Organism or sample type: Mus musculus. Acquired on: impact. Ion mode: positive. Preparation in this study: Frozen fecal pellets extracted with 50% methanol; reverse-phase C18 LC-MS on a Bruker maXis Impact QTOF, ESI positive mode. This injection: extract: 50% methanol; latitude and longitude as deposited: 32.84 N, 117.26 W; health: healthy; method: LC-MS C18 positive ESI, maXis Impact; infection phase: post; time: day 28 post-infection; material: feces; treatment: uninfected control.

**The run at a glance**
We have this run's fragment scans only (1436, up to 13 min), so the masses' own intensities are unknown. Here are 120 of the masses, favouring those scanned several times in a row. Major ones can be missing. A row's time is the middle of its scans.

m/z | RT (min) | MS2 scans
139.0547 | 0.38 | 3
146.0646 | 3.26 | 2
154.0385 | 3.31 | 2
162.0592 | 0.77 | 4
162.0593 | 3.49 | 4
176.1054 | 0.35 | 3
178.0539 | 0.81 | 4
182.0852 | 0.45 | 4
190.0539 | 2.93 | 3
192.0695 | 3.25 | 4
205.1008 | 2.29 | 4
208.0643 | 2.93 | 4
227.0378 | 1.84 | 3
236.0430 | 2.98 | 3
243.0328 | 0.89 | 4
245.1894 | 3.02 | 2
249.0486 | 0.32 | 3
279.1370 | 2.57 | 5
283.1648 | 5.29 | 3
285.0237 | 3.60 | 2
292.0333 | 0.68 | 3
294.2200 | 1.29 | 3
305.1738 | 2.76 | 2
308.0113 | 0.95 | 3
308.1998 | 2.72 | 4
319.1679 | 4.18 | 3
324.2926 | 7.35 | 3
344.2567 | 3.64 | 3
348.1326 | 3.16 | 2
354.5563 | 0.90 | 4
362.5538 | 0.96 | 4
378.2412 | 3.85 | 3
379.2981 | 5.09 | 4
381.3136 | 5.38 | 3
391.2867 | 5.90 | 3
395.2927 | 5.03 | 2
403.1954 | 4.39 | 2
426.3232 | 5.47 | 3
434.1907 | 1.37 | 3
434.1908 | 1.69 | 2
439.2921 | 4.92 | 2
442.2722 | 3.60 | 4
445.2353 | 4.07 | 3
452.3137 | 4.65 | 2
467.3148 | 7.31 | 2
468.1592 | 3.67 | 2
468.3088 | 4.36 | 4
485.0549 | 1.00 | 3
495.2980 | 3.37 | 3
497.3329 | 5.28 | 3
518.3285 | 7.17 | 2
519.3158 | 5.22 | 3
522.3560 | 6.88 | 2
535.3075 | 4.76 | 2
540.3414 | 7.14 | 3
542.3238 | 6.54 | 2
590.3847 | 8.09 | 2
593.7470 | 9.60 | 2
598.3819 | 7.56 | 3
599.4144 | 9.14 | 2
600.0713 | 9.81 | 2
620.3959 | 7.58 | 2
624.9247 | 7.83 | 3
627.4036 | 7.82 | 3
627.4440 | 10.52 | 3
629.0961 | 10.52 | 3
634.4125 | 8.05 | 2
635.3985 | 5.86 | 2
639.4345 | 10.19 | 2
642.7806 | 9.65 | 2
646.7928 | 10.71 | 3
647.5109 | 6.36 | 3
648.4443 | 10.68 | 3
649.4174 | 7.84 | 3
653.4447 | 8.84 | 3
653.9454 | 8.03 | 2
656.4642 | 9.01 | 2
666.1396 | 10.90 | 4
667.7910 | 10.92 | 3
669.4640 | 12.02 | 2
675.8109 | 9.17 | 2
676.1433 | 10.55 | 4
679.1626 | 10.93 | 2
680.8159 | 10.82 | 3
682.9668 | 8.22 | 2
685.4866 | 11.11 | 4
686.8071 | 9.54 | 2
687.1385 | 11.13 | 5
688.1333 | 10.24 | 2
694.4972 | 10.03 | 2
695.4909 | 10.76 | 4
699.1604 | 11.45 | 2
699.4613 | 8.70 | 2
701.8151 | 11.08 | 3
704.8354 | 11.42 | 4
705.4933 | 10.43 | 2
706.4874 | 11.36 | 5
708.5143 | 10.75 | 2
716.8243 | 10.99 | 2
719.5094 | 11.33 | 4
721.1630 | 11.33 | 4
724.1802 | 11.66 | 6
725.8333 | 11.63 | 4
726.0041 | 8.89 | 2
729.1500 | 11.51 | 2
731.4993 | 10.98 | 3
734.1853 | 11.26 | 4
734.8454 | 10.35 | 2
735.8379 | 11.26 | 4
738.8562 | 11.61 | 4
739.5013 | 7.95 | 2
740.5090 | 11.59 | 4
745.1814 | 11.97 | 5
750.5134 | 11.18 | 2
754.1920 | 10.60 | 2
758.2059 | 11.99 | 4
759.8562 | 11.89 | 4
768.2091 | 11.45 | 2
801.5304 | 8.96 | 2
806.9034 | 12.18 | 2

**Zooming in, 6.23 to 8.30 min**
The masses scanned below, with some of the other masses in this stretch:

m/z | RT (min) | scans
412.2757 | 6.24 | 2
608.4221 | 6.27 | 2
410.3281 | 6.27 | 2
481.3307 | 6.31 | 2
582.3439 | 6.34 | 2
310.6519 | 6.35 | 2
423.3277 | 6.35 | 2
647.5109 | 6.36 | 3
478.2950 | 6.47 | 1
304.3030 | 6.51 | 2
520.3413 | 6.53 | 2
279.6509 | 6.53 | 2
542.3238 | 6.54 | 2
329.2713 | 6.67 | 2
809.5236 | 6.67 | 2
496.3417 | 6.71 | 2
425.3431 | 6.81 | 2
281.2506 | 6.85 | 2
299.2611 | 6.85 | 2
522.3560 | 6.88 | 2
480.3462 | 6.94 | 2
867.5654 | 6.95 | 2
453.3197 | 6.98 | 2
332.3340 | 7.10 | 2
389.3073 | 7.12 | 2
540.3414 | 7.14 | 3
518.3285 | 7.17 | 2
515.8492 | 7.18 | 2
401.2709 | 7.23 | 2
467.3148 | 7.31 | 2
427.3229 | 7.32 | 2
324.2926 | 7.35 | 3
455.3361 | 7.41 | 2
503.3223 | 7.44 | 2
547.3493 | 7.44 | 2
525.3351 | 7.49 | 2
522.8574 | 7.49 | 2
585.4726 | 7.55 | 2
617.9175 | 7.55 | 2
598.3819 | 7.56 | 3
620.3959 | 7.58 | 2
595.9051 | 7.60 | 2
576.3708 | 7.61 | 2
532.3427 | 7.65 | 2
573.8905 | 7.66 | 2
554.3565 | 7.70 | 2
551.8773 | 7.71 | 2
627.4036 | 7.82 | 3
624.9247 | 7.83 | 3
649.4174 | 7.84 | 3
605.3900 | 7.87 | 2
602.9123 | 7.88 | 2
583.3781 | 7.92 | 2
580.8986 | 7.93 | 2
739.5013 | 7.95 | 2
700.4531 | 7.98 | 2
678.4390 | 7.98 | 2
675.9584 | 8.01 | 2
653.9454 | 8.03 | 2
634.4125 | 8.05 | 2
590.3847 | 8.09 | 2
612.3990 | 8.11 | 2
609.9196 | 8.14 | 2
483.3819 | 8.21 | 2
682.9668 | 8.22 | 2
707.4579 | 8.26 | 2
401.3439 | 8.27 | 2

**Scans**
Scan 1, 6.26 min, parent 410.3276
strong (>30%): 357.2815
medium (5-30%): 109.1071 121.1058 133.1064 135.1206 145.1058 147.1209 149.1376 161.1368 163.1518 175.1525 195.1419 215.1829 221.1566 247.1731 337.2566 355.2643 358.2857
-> [M+NH4]+ of C24H40O4; a weak lead is ChenoDeoxyCholic acid, CC(CCC(=O)O)C1CCC2C3C(O)CC4CC(O)CCC4(C)C3CCC12C or something close to it.

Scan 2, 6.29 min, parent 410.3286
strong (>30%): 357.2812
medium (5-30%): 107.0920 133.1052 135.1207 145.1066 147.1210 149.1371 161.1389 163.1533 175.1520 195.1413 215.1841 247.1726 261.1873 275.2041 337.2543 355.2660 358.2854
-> [M+NH4]+ of C24H40O4; a weak lead is Deoxycholic acid, CC(CCC(=O)O)C1CCC2C3CCC4CC(O)CCC4(C)C3CC(O)C12C or something close to it. Much of the strong signal is not assigned to this ion.

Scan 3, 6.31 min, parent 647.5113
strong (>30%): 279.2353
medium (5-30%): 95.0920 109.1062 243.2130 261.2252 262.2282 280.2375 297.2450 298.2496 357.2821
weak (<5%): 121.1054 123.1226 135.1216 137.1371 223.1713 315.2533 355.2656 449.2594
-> Best ion formula, uncertain: C36H71O9+. Estimated probability 0.57.
Annotated peaks: m/z 355.2656 C24H35O2+; m/z 315.2533 C18H35O4+; m/z 297.2450 C18H33O3+; m/z 279.2353 C18H31O2+; m/z 261.2252 C18H29O+; m/z 243.2130 C18H27+

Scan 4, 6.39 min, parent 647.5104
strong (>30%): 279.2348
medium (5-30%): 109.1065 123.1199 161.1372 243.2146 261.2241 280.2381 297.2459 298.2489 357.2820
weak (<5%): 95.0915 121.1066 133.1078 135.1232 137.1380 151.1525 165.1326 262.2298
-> Best ion formula, uncertain: C36H71O9+. Estimated probability 0.57.
Annotated peaks: m/z 297.2459 C18H33O3+; m/z 279.2348 C18H31O2+; m/z 261.2241 C18H29O+

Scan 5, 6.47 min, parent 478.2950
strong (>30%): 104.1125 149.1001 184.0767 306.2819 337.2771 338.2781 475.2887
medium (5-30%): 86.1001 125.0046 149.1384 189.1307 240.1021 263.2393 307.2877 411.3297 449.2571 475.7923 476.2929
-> Ion formula C23H45NO7P+; adduct and structure open. Estimated probability 1.00.
Annotated peaks: m/z 337.2771 C21H37O3+; m/z 306.2819 C20H36NO+; m/z 263.2393 C18H31O+; m/z 184.0767 C12H10NO+

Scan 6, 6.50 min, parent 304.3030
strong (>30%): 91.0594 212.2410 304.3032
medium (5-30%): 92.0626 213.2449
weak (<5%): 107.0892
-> Best ion formula, uncertain: C21H38N+. This scan alone may not settle the call. Much of the strong signal is not assigned to this ion.

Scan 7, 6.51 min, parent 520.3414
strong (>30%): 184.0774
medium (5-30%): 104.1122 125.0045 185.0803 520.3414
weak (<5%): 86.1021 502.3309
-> LPC 18:2, C26H50NO7P, [M+H]+ (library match).
Annotated peaks: m/z 520.3414 precursor; m/z 502.3309 C26H49NO6P+; m/z 184.0774 C12H10NO+

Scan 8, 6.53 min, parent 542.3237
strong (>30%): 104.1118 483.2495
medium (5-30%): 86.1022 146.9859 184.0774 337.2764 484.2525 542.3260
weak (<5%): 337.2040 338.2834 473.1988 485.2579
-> Comes out with scan 7, and the two masses fit one molecule, C26H50NO7P, as [M+H]+ there and [M+Na]+ here. The ion is then C26H50NNaO7P+.
Annotated peaks: m/z 542.3260 precursor; m/z 483.2495 C23H41NaO7P+; m/z 184.0774 C12H10NO+; m/z 146.9859 C4H4O4P+

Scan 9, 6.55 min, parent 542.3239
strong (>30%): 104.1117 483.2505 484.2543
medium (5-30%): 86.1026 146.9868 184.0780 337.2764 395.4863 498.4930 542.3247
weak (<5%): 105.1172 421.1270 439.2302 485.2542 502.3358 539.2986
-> Elutes with scan 7, and the two masses fit one molecule, C26H50NO7P, as [M+H]+ there and [M+Na]+ here. The ion is then C26H50NNaO7P+.
Annotated peaks: m/z 542.3247 precursor; m/z 483.2505 C23H41NaO7P+; m/z 184.0780 C12H10NO+

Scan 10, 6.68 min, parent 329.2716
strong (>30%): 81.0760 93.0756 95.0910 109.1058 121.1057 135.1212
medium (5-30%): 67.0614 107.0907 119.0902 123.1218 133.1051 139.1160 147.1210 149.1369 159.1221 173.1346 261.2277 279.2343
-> Ion formula C19H37O4+; adduct and structure open. Much of the strong signal is not assigned to this ion.

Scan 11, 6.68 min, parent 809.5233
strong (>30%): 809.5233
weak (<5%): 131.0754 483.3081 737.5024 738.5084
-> Best ion formula, uncertain: C39H78NaO15+. Another ion of the same compound would help confirm this.

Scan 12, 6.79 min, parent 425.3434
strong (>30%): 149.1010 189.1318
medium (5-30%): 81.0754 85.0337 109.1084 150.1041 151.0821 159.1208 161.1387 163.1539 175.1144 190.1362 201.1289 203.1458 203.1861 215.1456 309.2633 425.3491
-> Best ion formula, uncertain: C29H45O2+. Much of the strong signal is not assigned to this ion.

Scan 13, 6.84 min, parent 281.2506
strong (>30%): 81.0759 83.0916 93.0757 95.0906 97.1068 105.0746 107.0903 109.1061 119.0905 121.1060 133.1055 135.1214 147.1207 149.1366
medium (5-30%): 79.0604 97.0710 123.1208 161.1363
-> Ion formula C18H33O2+; adduct and structure open. Much of the strong signal is not assigned to this ion.

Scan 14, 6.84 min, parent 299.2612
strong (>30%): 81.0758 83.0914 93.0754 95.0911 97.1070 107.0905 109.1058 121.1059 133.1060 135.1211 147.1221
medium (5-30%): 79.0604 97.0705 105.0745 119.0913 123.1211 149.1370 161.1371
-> Best ion formula, uncertain: C18H35O3+. This scan alone may not settle the call. Much of the strong signal is not assigned to this ion.

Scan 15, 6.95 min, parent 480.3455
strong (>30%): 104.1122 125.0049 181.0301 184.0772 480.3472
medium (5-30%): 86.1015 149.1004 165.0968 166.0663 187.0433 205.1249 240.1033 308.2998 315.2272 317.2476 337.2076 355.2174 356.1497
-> Best ion formula, uncertain: C24H51NO6P+. This scan alone may not settle the call.

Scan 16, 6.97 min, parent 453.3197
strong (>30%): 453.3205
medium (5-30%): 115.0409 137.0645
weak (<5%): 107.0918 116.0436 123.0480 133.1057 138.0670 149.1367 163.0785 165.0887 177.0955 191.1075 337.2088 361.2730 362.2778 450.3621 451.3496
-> Ion formula C24H46NaO6+; adduct and structure open. This scan alone may not settle the call.

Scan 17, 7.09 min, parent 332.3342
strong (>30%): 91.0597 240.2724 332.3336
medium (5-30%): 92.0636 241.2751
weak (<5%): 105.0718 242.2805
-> Benzyl-dimethyl-tetradecylammonium, CCCCCCCCCCCCCC[N+](C)(C)Cc1ccccc1 or a close isomer (C23H42N, [M]+). Much of the strong signal is not assigned to this ion.

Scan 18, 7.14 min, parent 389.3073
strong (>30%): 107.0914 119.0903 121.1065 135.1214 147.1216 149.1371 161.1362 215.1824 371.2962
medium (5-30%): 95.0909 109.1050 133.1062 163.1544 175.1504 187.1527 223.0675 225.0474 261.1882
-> [M+H-H2O]+ of C25H42O4; a weak lead is Methyl Deoxycholate, COC(=O)CCC(C)C1CCC2C3CCC4CC(O)CCC4(C)C3CC(O)C12C or something close to it. Much of the strong signal is not assigned to this ion.

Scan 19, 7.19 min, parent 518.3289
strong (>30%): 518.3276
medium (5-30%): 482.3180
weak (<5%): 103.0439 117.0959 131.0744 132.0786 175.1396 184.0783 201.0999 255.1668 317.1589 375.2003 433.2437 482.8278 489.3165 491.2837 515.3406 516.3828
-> Best ion formula, uncertain: C26H49NO7P+. This scan alone may not settle the call.

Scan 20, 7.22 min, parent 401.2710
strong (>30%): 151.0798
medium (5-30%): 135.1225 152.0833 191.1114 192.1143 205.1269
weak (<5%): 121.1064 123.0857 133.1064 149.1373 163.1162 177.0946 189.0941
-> Best ion formula, uncertain: C25H37O4+. This scan alone may not settle the call. Much of the strong signal is not assigned to this ion.

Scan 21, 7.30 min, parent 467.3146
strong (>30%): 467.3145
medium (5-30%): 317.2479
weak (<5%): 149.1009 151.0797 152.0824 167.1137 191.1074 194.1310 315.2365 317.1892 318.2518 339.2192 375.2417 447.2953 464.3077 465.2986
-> Best ion formula, uncertain: C28H44NaO4+. This scan alone may not settle the call. Estimated probability 0.80.

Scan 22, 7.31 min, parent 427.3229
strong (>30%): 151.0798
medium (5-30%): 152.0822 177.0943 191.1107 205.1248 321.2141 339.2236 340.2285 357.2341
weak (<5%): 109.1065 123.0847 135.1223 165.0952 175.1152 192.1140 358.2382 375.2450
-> C28H43O3+; most likely C28H42O3 as [M+H]+. No structure assigned. Much of the strong signal is not assigned to this ion.

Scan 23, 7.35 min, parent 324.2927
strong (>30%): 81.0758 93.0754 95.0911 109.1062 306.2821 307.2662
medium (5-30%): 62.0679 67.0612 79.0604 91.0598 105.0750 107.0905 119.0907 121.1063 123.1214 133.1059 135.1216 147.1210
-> Ion formula C20H38NO2+; adduct and structure open. This scan alone may not settle the call. Much of the strong signal is not assigned to this ion.

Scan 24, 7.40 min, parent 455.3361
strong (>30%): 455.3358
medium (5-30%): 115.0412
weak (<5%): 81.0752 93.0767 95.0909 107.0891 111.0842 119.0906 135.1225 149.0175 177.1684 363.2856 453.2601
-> Ion formula C24H48NaO6+; adduct and structure open. This scan alone may not settle the call.

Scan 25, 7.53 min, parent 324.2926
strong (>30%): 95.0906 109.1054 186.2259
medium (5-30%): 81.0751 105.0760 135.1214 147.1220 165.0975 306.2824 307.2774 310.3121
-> Best ion formula, uncertain: C20H38NO2+. Much of the strong signal is not assigned to this ion.

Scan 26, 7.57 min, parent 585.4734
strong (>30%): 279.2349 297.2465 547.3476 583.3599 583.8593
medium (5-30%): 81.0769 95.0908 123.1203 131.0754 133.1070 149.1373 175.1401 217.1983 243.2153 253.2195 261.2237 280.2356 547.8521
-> Best ion formula, uncertain: C34H65O7+. This scan alone may not settle the call. Much of the strong signal is not assigned to this ion.

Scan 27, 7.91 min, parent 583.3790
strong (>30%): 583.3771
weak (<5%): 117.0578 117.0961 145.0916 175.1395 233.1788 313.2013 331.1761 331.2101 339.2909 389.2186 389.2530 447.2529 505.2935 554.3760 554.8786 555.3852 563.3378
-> Losses from the precursor: CO to 555.3852. No formula scored well. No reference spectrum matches.

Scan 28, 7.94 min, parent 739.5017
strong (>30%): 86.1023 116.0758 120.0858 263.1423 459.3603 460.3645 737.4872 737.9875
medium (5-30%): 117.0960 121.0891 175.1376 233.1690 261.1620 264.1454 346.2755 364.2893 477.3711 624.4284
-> Best ion formula, uncertain: C42H67N4O7+. This scan alone may not settle the call.

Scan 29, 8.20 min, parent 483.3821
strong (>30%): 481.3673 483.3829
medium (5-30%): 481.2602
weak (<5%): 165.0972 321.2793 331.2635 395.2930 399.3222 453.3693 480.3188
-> Best ion formula, uncertain: C30H52NaO3+. This scan alone may not settle the call.

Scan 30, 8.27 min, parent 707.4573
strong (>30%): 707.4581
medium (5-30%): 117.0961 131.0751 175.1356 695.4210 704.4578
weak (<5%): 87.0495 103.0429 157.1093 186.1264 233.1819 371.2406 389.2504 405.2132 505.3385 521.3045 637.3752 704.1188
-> Best ion formula, uncertain: C34H68NaO13+. This scan alone may not settle the call.

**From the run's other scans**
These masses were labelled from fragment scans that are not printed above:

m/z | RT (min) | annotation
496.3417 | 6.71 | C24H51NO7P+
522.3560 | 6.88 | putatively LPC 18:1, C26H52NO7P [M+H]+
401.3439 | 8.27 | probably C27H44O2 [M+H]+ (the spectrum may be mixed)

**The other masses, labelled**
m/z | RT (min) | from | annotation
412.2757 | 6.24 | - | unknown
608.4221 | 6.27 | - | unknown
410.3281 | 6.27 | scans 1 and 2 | tentatively ChenoDeoxyCholic acid or an isomer, C24H40O4 [M+NH4]+
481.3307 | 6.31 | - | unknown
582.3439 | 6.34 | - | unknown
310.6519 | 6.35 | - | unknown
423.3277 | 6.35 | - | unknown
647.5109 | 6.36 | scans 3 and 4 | tentatively C36H71O9+
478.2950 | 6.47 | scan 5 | C23H45NO7P+
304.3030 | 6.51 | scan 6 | tentatively C21H38N+ (the spectrum may be mixed)
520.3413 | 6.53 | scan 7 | putatively LPC 18:2, C26H50NO7P [M+H]+
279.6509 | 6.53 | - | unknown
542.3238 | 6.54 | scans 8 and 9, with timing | probably [M+Na]+ of the molecule that gives 520.3413 (putatively LPC 18:2)
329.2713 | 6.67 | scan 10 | probably C19H37O4+ (the spectrum may be mixed)
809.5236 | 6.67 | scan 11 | tentatively C39H78NaO15+
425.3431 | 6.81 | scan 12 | tentatively C29H45O2+ (the spectrum may be mixed)
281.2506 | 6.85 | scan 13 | probably C18H33O2+ (the spectrum may be mixed)
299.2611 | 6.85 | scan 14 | tentatively C18H35O3+ (the spectrum may be mixed)
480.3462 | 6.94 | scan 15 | tentatively C24H51NO6P+
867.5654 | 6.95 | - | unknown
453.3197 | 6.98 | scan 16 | probably C24H46NaO6+
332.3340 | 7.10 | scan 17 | likely Benzyl-dimethyl-tetradecylammonium or an isomer, C23H42N [M]+ (the spectrum may be mixed), usually a lab contaminant
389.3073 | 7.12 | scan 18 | tentatively Methyl Deoxycholate or an isomer, C25H42O4 [M+H-H2O]+ (the spectrum may be mixed)
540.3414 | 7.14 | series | probably an ethoxylated polymer, one of a series 44.026 Da apart in neutral mass
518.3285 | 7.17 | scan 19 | tentatively C26H49NO7P+, in a PEG-type series, so probably a contaminant
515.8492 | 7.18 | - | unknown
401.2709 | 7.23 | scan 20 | tentatively C25H37O4+ (the spectrum may be mixed)
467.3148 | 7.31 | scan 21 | tentatively C28H44NaO4+
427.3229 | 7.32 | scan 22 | probably C28H42O3 [M+H]+ (the spectrum may be mixed)
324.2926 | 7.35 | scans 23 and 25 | probably C20H38NO2+ (the spectrum may be mixed)
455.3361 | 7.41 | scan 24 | probably C24H48NaO6+
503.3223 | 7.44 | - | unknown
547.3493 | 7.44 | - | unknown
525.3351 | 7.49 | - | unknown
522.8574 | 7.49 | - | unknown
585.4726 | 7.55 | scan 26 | tentatively C34H65O7+ (the spectrum may be mixed)
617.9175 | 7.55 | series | probably an ethoxylated polymer, one of a series 44.026 Da apart in neutral mass
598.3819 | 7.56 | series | probably an ethoxylated polymer, one of a series 44.026 Da apart in neutral mass
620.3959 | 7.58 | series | probably an ethoxylated polymer, one of a series 44.026 Da apart in neutral mass
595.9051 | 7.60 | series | probably an ethoxylated polymer, one of a series 44.026 Da apart in neutral mass
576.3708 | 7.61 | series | probably an ethoxylated polymer, one of a series 44.026 Da apart in neutral mass
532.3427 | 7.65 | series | probably an ethoxylated polymer, one of a series 44.026 Da apart in neutral mass
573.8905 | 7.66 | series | probably an ethoxylated polymer, one of a series 44.026 Da apart in neutral mass
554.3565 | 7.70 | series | probably an ethoxylated polymer, one of a series 44.026 Da apart in neutral mass
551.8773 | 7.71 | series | probably an ethoxylated polymer, one of a series 44.026 Da apart in neutral mass
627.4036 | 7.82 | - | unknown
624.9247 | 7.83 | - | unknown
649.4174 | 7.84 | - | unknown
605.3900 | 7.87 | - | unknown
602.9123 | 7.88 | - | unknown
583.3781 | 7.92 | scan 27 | unknown
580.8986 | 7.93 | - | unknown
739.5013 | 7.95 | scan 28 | tentatively C42H67N4O7+
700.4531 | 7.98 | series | probably an ethoxylated polymer, one of a series 44.026 Da apart in neutral mass
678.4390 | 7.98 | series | probably an ethoxylated polymer, one of a series 44.026 Da apart in neutral mass
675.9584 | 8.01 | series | probably an ethoxylated polymer, one of a series 44.026 Da apart in neutral mass
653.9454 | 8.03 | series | probably an ethoxylated polymer, one of a series 44.026 Da apart in neutral mass
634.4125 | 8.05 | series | probably an ethoxylated polymer, one of a series 44.026 Da apart in neutral mass
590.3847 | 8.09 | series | probably an ethoxylated polymer, one of a series 44.026 Da apart in neutral mass
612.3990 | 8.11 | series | probably an ethoxylated polymer, one of a series 44.026 Da apart in neutral mass
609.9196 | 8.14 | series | probably an ethoxylated polymer, one of a series 44.026 Da apart in neutral mass
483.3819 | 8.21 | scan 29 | tentatively C30H52NaO3+
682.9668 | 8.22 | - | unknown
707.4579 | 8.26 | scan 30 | tentatively C34H68NaO13+

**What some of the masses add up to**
- At 6.53 min, 2 masses probably come from one molecule, putatively LPC 18:2 (C26H50NO7P): 520.3413 [M+H]+ and 542.3238 [M+Na]+.